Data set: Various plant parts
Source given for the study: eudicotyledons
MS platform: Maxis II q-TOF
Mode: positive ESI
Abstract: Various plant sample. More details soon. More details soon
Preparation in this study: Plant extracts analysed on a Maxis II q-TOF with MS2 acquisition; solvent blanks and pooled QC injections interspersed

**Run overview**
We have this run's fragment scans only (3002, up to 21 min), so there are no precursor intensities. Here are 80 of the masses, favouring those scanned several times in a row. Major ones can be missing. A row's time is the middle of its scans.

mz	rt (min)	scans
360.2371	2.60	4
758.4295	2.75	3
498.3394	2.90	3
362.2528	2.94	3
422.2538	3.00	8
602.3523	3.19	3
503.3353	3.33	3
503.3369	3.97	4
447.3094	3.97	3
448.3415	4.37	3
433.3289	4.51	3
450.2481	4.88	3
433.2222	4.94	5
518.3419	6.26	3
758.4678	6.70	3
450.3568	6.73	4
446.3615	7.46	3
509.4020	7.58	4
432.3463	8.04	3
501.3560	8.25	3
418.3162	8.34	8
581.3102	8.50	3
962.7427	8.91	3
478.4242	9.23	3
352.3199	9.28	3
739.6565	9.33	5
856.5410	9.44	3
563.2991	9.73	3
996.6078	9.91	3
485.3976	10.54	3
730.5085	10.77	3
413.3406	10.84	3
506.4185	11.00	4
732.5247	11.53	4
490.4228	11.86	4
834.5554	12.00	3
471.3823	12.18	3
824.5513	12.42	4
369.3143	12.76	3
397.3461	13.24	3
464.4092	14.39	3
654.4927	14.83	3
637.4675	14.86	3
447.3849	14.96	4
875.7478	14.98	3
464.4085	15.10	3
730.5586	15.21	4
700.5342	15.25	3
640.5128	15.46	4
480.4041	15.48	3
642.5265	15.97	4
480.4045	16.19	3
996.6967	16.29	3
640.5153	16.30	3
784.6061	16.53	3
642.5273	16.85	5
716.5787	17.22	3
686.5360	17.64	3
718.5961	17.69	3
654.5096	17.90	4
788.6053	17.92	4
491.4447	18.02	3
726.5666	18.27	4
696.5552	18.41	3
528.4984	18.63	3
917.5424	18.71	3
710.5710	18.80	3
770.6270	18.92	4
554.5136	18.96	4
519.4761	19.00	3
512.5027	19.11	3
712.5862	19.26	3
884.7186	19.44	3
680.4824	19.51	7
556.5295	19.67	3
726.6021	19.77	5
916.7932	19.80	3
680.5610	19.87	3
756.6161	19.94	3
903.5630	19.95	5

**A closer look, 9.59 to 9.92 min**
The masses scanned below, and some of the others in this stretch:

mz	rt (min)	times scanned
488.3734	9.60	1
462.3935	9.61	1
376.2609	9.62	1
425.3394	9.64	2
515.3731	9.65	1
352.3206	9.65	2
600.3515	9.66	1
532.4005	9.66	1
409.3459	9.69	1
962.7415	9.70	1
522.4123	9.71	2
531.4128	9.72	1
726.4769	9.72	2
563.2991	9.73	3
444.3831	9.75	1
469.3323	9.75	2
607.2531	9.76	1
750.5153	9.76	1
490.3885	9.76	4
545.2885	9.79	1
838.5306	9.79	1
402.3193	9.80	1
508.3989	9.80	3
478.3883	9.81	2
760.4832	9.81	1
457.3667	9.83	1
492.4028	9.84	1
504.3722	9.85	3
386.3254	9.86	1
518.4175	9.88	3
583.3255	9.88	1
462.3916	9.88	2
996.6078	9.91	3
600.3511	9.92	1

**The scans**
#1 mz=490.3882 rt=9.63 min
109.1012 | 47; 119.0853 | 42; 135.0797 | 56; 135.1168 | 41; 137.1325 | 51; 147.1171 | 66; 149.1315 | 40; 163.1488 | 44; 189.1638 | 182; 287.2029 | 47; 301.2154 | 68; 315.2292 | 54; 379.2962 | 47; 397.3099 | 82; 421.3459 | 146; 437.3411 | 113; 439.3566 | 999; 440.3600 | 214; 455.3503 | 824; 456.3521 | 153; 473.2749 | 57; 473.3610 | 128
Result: Likely formula C30H48O4 ([M+NH4]+, ion C30H52NO4+).

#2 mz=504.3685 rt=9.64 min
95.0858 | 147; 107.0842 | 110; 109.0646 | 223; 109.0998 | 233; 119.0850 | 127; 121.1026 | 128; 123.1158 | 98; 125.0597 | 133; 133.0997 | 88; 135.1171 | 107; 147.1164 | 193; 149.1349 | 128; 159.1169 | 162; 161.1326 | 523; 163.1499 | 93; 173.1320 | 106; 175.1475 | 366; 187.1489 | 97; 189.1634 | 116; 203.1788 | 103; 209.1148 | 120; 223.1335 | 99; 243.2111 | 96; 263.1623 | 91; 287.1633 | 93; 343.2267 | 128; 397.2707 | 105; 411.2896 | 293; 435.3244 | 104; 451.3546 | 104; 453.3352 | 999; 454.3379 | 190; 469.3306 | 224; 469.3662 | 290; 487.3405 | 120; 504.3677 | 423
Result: Likely formula C30H46O5 ([M+NH4]+, ion C30H50NO5+).
Peak formulas, by exact mass: 95.0858 = C7H11+ | 107.0842 = C8H11+ | 109.0646 = C7H9O+ | 109.0998 = C8H13+ | 119.0850 = C9H11+ | 125.0597 = C7H9O2+ | 173.1320 = C13H17+ | 187.1489 = C14H19+ | 189.1634 = C14H21+ | 203.1788 = C15H23+ | 209.1148 = C12H17O3+ | 223.1335 = C13H19O3+ | 243.2111 = C18H27+ | 263.1623 = C16H23O3+ | 287.1633 = C18H23O3+ | 343.2267 = C22H31O3+ loss of C8H19NO2 | 411.2896 = C27H39O3+ | 469.3306 = C30H45O4+ loss of H2O + NH3 | 487.3405 = C30H47O5+ loss of NH3 | 504.3677 = C30H50NO5+ precursor

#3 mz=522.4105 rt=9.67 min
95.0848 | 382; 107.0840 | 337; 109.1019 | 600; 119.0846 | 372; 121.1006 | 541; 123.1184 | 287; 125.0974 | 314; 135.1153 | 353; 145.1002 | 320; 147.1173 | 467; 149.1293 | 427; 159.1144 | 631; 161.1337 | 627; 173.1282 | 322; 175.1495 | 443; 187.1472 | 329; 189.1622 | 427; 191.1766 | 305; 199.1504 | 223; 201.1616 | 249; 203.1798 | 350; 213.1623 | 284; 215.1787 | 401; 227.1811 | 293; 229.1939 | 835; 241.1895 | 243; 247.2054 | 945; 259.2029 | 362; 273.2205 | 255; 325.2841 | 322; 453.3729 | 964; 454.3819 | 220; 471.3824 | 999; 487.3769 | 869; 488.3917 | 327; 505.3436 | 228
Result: Likely formula C31H52O5 ([M+NH4]+, ion C31H56NO5+).
Peak formulas, by exact mass: 95.0848 = C7H11+ | 107.0840 = C8H11+ | 109.1019 = C8H13+ | 119.0846 = C9H11+ | 125.0974 = C8H13O+ | 145.1002 = C11H13+ | 187.1472 = C14H19+ | 189.1622 = C14H21+ | 201.1616 = C15H21+ | 203.1798 = C15H23+ | 213.1623 = C16H21+ | 215.1787 = C16H23+ | 227.1811 = C17H23+ | 229.1939 = C17H25+ | 247.2054 = C17H27O+ | 259.2029 = C18H27O+ | 273.2205 = C19H29O+ | 487.3769 = C31H51O4+ loss of H2O + NH3

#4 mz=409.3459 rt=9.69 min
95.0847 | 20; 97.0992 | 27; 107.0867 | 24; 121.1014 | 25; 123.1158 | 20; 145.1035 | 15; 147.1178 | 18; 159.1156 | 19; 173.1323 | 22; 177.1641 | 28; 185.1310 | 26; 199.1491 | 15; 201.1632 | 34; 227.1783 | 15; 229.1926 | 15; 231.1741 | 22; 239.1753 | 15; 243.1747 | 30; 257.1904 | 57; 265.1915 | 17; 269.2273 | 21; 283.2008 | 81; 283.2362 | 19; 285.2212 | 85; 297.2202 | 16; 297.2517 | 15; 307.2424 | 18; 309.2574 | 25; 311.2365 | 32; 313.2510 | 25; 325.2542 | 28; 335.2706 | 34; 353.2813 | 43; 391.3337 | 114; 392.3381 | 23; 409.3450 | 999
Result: Ion formula probably C29H45O+.
Peak formulas, by exact mass: 95.0847 = C7H11+ | 97.0992 = C7H13+ | 107.0867 = C8H11+ | 173.1323 = C13H17+ | 177.1641 = C13H21+ | 185.1310 = C14H17+ | 199.1491 = C15H19+ | 201.1632 = C15H21+ | 227.1783 = C17H23+ loss of C12H22O | 229.1926 = C17H25+ loss of C12H20O | 231.1741 = C16H23O+ loss of C13H22 | 243.1747 = C17H23O+ loss of C12H22 | 257.1904 = C18H25O+ loss of C11H20 | 265.1915 = C20H25+ loss of C9H20O | 269.2273 = C20H29+ loss of C9H16O | 285.2212 = C20H29O+ loss of C9H16 | 297.2202 = C21H29O+ loss of C8H16 | 307.2424 = C23H31+ loss of C6H14O | 309.2574 = C23H33+ loss of C6H12O | 311.2365 = C22H31O+ loss of C7H14 | 313.2510 = C22H33O+ loss of C7H12 | 325.2542 = C23H33O+ loss of C6H12 | 335.2706 = C25H35+ loss of C4H10O | 353.2813 = C25H37O+ loss of C4H8 | 391.3337 = C29H43+ loss of H2O | 409.3450 = C29H45O+ precursor

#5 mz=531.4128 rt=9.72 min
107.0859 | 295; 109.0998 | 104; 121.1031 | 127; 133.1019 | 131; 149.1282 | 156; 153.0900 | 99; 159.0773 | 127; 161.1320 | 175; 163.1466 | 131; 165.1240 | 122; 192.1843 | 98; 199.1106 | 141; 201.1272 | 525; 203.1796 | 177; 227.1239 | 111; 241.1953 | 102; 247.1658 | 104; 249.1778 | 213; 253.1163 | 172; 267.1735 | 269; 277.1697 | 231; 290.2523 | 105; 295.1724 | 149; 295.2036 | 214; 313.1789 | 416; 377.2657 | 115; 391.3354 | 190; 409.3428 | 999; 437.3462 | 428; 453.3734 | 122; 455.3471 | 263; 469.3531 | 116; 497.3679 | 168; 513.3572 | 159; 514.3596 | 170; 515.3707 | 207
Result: Ion formula probably C32H55N2O4+. Another ion of the same compound would help confirm this.
Peak formulas, by exact mass: 107.0859 = C8H11+ | 109.0998 = C8H13+ | 153.0900 = C9H13O2+ | 159.0773 = C6H11N2O3+ | 165.1240 = C6H17N2O3+ | 199.1106 = C14H15O+ | 201.1272 = C14H17O+ | 203.1796 = C15H23+ | 241.1953 = C18H25+ | 247.1658 = C11H23N2O4+ | 249.1778 = C11H25N2O4+ | 253.1163 = C12H17N2O4+ | 267.1735 = C19H23O+ | 277.1697 = C19H21N2+ | 295.2036 = C16H27N2O3+ | 377.2657 = C23H37O4+ loss of C9H18N2 | 453.3734 = C31H49O2+ loss of CH6N2O2 | 455.3471 = C30H47O3+ loss of C2H8N2O | 497.3679 = C31H49N2O3+

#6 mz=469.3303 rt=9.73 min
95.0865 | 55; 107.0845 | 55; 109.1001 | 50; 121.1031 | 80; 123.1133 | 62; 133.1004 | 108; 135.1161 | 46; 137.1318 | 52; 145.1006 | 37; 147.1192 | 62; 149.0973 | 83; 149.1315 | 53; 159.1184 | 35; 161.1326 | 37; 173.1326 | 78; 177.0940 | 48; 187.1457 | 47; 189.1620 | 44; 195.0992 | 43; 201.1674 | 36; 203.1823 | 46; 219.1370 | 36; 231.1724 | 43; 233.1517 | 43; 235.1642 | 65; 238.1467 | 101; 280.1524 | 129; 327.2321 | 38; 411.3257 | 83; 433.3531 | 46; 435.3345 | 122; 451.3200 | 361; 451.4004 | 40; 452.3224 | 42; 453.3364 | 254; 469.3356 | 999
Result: The ion is C30H45O4+.
Peak formulas, by exact mass: 95.0865 = C7H11+ | 107.0845 = C8H11+ | 109.1001 = C8H13+ | 137.1318 = C10H17+ | 145.1006 = C11H13+ | 149.0973 = C10H13O+ | 173.1326 = C13H17+ | 187.1457 = C14H19+ | 189.1620 = C14H21+ | 195.0992 = C11H15O3+ | 219.1370 = C14H19O2+ | 231.1724 = C16H23O+ | 233.1517 = C15H21O2+ | 327.2321 = C22H31O2+ loss of C8H14O2 | 411.3257 = C28H43O2+ loss of C2H2O2 | 451.3200 = C30H43O3+ loss of H2O | 469.3356 = C30H45O4+ precursor

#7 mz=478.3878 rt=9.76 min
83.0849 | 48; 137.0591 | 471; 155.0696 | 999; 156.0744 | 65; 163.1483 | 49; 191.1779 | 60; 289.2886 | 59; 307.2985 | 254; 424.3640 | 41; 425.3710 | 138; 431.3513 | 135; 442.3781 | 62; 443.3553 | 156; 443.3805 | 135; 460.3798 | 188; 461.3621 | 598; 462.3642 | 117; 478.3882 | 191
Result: The ion is C29H52NO4+.
Peak formulas, by exact mass: 83.0849 = C6H11+ | 137.0591 = C8H9O2+ | 155.0696 = C8H11O3+ | 191.1779 = C14H23+ | 289.2886 = C21H37+ loss of C8H15NO4 | 307.2985 = C21H39O+ loss of C8H13NO3 | 431.3513 = C28H47O3+ loss of CH5NO | 443.3553 = C29H47O3+ loss of H2O + NH3 | 460.3798 = C29H50NO3+ loss of H2O | 461.3621 = C29H49O4+ loss of NH3 | 478.3882 = C29H52NO4+ precursor

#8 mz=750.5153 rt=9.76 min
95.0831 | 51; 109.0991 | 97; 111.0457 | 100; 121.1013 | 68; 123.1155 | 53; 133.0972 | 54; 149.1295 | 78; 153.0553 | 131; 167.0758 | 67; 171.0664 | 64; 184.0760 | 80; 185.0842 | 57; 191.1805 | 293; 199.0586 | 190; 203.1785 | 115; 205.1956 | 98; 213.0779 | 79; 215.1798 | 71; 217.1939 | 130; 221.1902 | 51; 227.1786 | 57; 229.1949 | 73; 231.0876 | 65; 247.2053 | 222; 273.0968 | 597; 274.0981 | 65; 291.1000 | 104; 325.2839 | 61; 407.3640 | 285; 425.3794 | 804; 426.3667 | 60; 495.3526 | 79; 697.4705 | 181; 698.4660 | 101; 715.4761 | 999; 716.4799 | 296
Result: Mass differences fit H2O + NH3 to 715.4761. Low-mass fragments fit 111.0457 C6H7O2+. No confident formula. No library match.

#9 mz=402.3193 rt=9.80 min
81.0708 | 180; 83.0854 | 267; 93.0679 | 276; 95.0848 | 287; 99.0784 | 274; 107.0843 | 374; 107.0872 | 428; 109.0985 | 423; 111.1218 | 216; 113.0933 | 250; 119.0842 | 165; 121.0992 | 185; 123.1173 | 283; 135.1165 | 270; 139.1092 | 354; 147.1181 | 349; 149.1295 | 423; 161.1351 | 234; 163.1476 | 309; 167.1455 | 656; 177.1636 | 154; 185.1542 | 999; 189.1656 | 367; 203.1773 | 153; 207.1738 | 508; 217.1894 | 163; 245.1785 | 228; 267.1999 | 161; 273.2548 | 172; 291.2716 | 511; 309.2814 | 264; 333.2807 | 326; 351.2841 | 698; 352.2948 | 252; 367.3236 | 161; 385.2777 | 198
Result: Low-mass fragments fit 107.0872 C8H11+, 83.0854 C6H11+, 81.0708 C6H9+. No confident formula. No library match.

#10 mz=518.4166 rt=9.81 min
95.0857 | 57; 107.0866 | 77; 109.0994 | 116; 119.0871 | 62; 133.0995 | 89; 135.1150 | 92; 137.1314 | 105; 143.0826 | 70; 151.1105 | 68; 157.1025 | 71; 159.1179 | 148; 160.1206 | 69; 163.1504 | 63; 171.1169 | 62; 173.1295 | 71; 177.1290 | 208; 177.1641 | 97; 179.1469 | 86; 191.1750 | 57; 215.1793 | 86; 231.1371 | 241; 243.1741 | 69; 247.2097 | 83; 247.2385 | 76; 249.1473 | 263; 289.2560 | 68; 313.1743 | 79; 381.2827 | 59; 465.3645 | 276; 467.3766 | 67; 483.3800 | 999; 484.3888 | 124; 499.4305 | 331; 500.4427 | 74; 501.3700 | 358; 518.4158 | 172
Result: Mass differences fit H2O + NH3 to 483.3800. Low-mass fragments fit 107.0866 C8H11+. No confident formula. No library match.

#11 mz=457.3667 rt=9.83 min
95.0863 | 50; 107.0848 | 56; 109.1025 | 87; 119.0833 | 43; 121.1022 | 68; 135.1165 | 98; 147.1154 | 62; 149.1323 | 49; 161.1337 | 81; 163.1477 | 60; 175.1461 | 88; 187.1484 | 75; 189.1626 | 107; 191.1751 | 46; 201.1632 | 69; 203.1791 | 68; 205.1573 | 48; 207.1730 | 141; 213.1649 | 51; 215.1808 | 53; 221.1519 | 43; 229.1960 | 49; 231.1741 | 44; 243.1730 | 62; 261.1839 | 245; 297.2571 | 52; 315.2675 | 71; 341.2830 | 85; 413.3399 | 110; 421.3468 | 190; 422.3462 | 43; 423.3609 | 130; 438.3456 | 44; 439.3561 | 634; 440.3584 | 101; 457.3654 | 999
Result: The ion is C30H49O3+.
Peak formulas, by exact mass: 95.0863 = C7H11+ | 107.0848 = C8H11+ | 109.1025 = C8H13+ | 187.1484 = C14H19+ | 189.1626 = C14H21+ | 201.1632 = C15H21+ | 203.1791 = C15H23+ | 205.1573 = C14H21O+ | 207.1730 = C14H23O+ | 213.1649 = C16H21+ | 215.1808 = C16H23+ | 221.1519 = C14H21O2+ | 229.1960 = C17H25+ | 231.1741 = C16H23O+ | 243.1730 = C17H23O+ | 261.1839 = C17H25O2+ loss of C13H24O | 297.2571 = C22H33+ loss of C8H16O3 | 315.2675 = C22H35O+ loss of C8H14O2 | 341.2830 = C24H37O+ loss of C6H12O2 | 413.3399 = C28H45O2+ loss of C2H4O | 421.3468 = C30H45O+ loss of 2 H2O | 439.3561 = C30H47O2+ loss of H2O | 457.3654 = C30H49O3+ precursor

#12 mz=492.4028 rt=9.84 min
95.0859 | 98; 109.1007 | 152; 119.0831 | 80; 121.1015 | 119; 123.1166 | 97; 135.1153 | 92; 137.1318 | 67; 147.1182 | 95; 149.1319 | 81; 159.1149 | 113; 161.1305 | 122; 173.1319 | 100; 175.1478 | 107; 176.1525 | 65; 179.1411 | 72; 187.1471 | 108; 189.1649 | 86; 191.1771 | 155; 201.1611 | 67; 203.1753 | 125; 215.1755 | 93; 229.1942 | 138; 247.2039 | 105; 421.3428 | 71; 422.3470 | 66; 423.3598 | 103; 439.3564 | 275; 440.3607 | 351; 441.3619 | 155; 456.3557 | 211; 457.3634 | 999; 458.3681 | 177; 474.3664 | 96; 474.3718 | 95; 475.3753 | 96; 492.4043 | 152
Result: Likely formula C30H50O4 ([M+NH4]+, ion C30H54NO4+).
Peak formulas, by exact mass: 95.0859 = C7H11+ | 109.1007 = C8H13+ | 137.1318 = C10H17+ | 173.1319 = C13H17+ | 179.1411 = C12H19O+ | 187.1471 = C14H19+ | 189.1649 = C14H21+ | 191.1771 = C14H23+ | 201.1611 = C15H21+ | 229.1942 = C17H25+ | 247.2039 = C17H27O+ | 421.3428 = C30H45O+ | 439.3564 = C30H47O2+ loss of 2 H2O + NH3 | 457.3634 = C30H49O3+ loss of H2O + NH3 | 475.3753 = C30H51O4+ loss of NH3 | 492.4043 = C30H54NO4+ precursor

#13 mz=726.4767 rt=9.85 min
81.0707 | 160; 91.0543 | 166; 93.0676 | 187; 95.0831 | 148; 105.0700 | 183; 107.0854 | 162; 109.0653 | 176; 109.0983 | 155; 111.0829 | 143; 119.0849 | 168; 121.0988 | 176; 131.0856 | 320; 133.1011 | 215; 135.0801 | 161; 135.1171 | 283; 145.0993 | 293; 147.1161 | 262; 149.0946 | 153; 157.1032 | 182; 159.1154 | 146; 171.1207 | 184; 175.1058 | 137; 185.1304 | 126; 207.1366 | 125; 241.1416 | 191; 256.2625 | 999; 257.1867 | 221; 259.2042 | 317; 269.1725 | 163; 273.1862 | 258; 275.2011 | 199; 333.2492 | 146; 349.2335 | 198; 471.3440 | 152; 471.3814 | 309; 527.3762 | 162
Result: The ion is C39H68NO11+.
Peak formulas, by exact mass: 81.0707 = C6H9+ | 91.0543 = C7H7+ | 105.0700 = C8H9+ | 107.0854 = C8H11+ | 109.0653 = C7H9O+ | 119.0849 = C9H11+ | 131.0856 = C10H11+ | 135.0801 = C9H11O+ | 145.0993 = C11H13+ | 149.0946 = C10H13O+ | 185.1304 = C14H17+ | 207.1366 = C13H19O2+ | 241.1416 = C13H21O4+ | 256.2625 = C16H34NO+ | 257.1867 = C18H25O+ | 259.2042 = C18H27O+ | 269.1725 = C15H25O4+ | 273.1862 = C18H25O2+ | 275.2011 = C18H27O2+ | 349.2335 = C21H33O4+ | 471.3440 = C30H47O4+ | 471.3814 = C31H51O3+ | 527.3762 = C26H55O10+ loss of C13H13NO

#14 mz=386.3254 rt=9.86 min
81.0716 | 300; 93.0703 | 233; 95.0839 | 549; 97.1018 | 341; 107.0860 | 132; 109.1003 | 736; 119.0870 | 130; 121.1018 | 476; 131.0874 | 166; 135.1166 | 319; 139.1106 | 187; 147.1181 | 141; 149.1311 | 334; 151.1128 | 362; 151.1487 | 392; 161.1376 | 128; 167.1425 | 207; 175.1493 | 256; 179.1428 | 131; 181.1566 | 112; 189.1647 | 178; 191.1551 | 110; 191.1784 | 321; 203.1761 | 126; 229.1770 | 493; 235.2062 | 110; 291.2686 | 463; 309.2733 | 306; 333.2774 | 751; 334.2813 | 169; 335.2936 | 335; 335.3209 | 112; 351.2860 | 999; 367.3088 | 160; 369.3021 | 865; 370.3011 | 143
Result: Ion formula probably C22H44NO4+.
Peak formulas, by exact mass: 81.0716 = C6H9+ | 93.0703 = C7H9+ | 95.0839 = C7H11+ | 97.1018 = C7H13+ | 107.0860 = C8H11+ | 109.1003 = C8H13+ | 119.0870 = C9H11+ | 139.1106 = C9H15O+ | 151.1128 = C10H15O+ | 151.1487 = C11H19+ | 167.1425 = C11H19O+ | 179.1428 = C12H19O+ | 181.1566 = C12H21O+ | 189.1647 = C14H21+ | 191.1784 = C14H23+ | 229.1770 = C13H25O3+ loss of C9H19NO | 291.2686 = C20H35O+ | 333.2774 = C22H37O2+ loss of 2 H2O + NH3 | 351.2860 = C22H39O3+ loss of H2O + NH3 | 369.3021 = C22H41O4+ loss of NH3

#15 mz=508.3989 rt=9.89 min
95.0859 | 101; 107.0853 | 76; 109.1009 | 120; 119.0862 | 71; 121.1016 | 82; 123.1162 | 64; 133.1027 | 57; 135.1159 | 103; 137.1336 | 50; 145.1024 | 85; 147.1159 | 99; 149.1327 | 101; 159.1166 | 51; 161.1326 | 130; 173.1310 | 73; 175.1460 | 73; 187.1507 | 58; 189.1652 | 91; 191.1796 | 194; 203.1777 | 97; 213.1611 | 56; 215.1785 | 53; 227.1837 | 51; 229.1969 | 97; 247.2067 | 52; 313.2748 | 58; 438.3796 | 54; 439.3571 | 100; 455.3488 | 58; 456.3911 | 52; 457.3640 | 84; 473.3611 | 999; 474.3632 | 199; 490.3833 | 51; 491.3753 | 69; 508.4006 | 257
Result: Likely formula C30H50O5 ([M+NH4]+, ion C30H54NO5+).
Peak formulas, by exact mass: 95.0859 = C7H11+ | 107.0853 = C8H11+ | 109.1009 = C8H13+ | 119.0862 = C9H11+ | 137.1336 = C10H17+ | 145.1024 = C11H13+ | 173.1310 = C13H17+ | 189.1652 = C14H21+ | 191.1796 = C14H23+ | 203.1777 = C15H23+ | 213.1611 = C16H21+ | 215.1785 = C16H23+ | 229.1969 = C17H25+ | 247.2067 = C17H27O+ | 313.2748 = C19H37O3+ loss of C11H17NO2 | 455.3488 = C30H47O3+ loss of 2 H2O + NH3 | 473.3611 = C30H49O4+ loss of H2O + NH3 | 490.3833 = C30H52NO4+ loss of H2O | 491.3753 = C30H51O5+ loss of NH3 | 508.4006 = C30H54NO5+ precursor

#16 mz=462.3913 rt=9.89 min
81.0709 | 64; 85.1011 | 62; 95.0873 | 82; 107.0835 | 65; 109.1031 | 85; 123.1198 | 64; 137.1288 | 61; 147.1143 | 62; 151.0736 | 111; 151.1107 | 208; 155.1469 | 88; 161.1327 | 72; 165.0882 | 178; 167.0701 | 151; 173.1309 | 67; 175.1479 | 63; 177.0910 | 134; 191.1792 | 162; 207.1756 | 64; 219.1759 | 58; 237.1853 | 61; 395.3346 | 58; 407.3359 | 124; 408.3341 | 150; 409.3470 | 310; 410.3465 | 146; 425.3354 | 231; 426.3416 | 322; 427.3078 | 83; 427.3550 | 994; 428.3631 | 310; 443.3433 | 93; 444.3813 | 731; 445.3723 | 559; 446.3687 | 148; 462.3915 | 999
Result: Ion formula probably C29H52NO3+.
Peak formulas, by exact mass: 81.0709 = C6H9+ | 85.1011 = C6H13+ | 107.0835 = C8H11+ | 151.0736 = C9H11O2+ | 151.1107 = C10H15O+ | 167.0701 = C9H11O3+ | 173.1309 = C13H17+ | 177.0910 = C11H13O2+ | 191.1792 = C14H23+ | 207.1756 = C14H23O+ | 219.1759 = C15H23O+ | 237.1853 = C15H25O2+ | 395.3346 = C28H43O+ | 409.3470 = C29H45O+ loss of 2 H2O + NH3 | 427.3550 = C29H47O2+ loss of H2O + NH3 | 444.3813 = C29H50NO2+ loss of H2O | 462.3915 = C29H52NO3+ precursor

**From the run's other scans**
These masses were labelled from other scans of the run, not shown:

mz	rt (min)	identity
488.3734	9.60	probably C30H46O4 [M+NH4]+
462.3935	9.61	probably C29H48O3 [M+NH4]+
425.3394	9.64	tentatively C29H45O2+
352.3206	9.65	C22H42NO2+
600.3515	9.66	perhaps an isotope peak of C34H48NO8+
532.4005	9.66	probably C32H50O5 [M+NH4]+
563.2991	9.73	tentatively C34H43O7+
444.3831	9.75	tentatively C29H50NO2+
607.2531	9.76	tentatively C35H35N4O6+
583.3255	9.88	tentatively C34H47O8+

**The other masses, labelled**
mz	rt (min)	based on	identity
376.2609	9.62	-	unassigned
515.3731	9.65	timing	probably [M+H]+ of the molecule that gives 532.4005 (C32H50O5)
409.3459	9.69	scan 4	tentatively C29H45O+
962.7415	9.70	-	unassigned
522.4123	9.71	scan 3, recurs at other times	probably C31H52O5 [M+NH4]+ (perhaps background, or a peak's tail)
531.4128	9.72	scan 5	tentatively C32H55N2O4+
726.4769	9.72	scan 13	C39H68NO11+
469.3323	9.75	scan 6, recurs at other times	C30H45O4+ (perhaps background, or a peak's tail)
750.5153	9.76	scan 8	unassigned
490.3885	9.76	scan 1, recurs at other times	probably C30H48O4 [M+NH4]+ (perhaps background, or a peak's tail)
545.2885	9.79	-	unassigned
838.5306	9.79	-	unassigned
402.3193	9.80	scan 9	unassigned
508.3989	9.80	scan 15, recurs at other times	probably C30H50O5 [M+NH4]+ (perhaps background, or a peak's tail)
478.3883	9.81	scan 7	C29H52NO4+
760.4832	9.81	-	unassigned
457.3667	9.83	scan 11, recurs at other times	C30H49O3+ (perhaps background, or a peak's tail)
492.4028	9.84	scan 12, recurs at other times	probably C30H50O4 [M+NH4]+ (perhaps background, or a peak's tail)
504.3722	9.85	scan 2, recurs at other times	probably C30H46O5 [M+NH4]+ (perhaps background, or a peak's tail)
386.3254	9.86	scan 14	tentatively C22H44NO4+
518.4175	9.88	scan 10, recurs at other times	unassigned (perhaps background, or a peak's tail)
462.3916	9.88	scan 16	tentatively C29H52NO3+
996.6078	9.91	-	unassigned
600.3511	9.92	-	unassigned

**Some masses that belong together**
- At 9.66 min, 2 masses probably come from one molecule, C32H50O5: 532.4005 [M+NH4]+ and 515.3731 [M+H]+.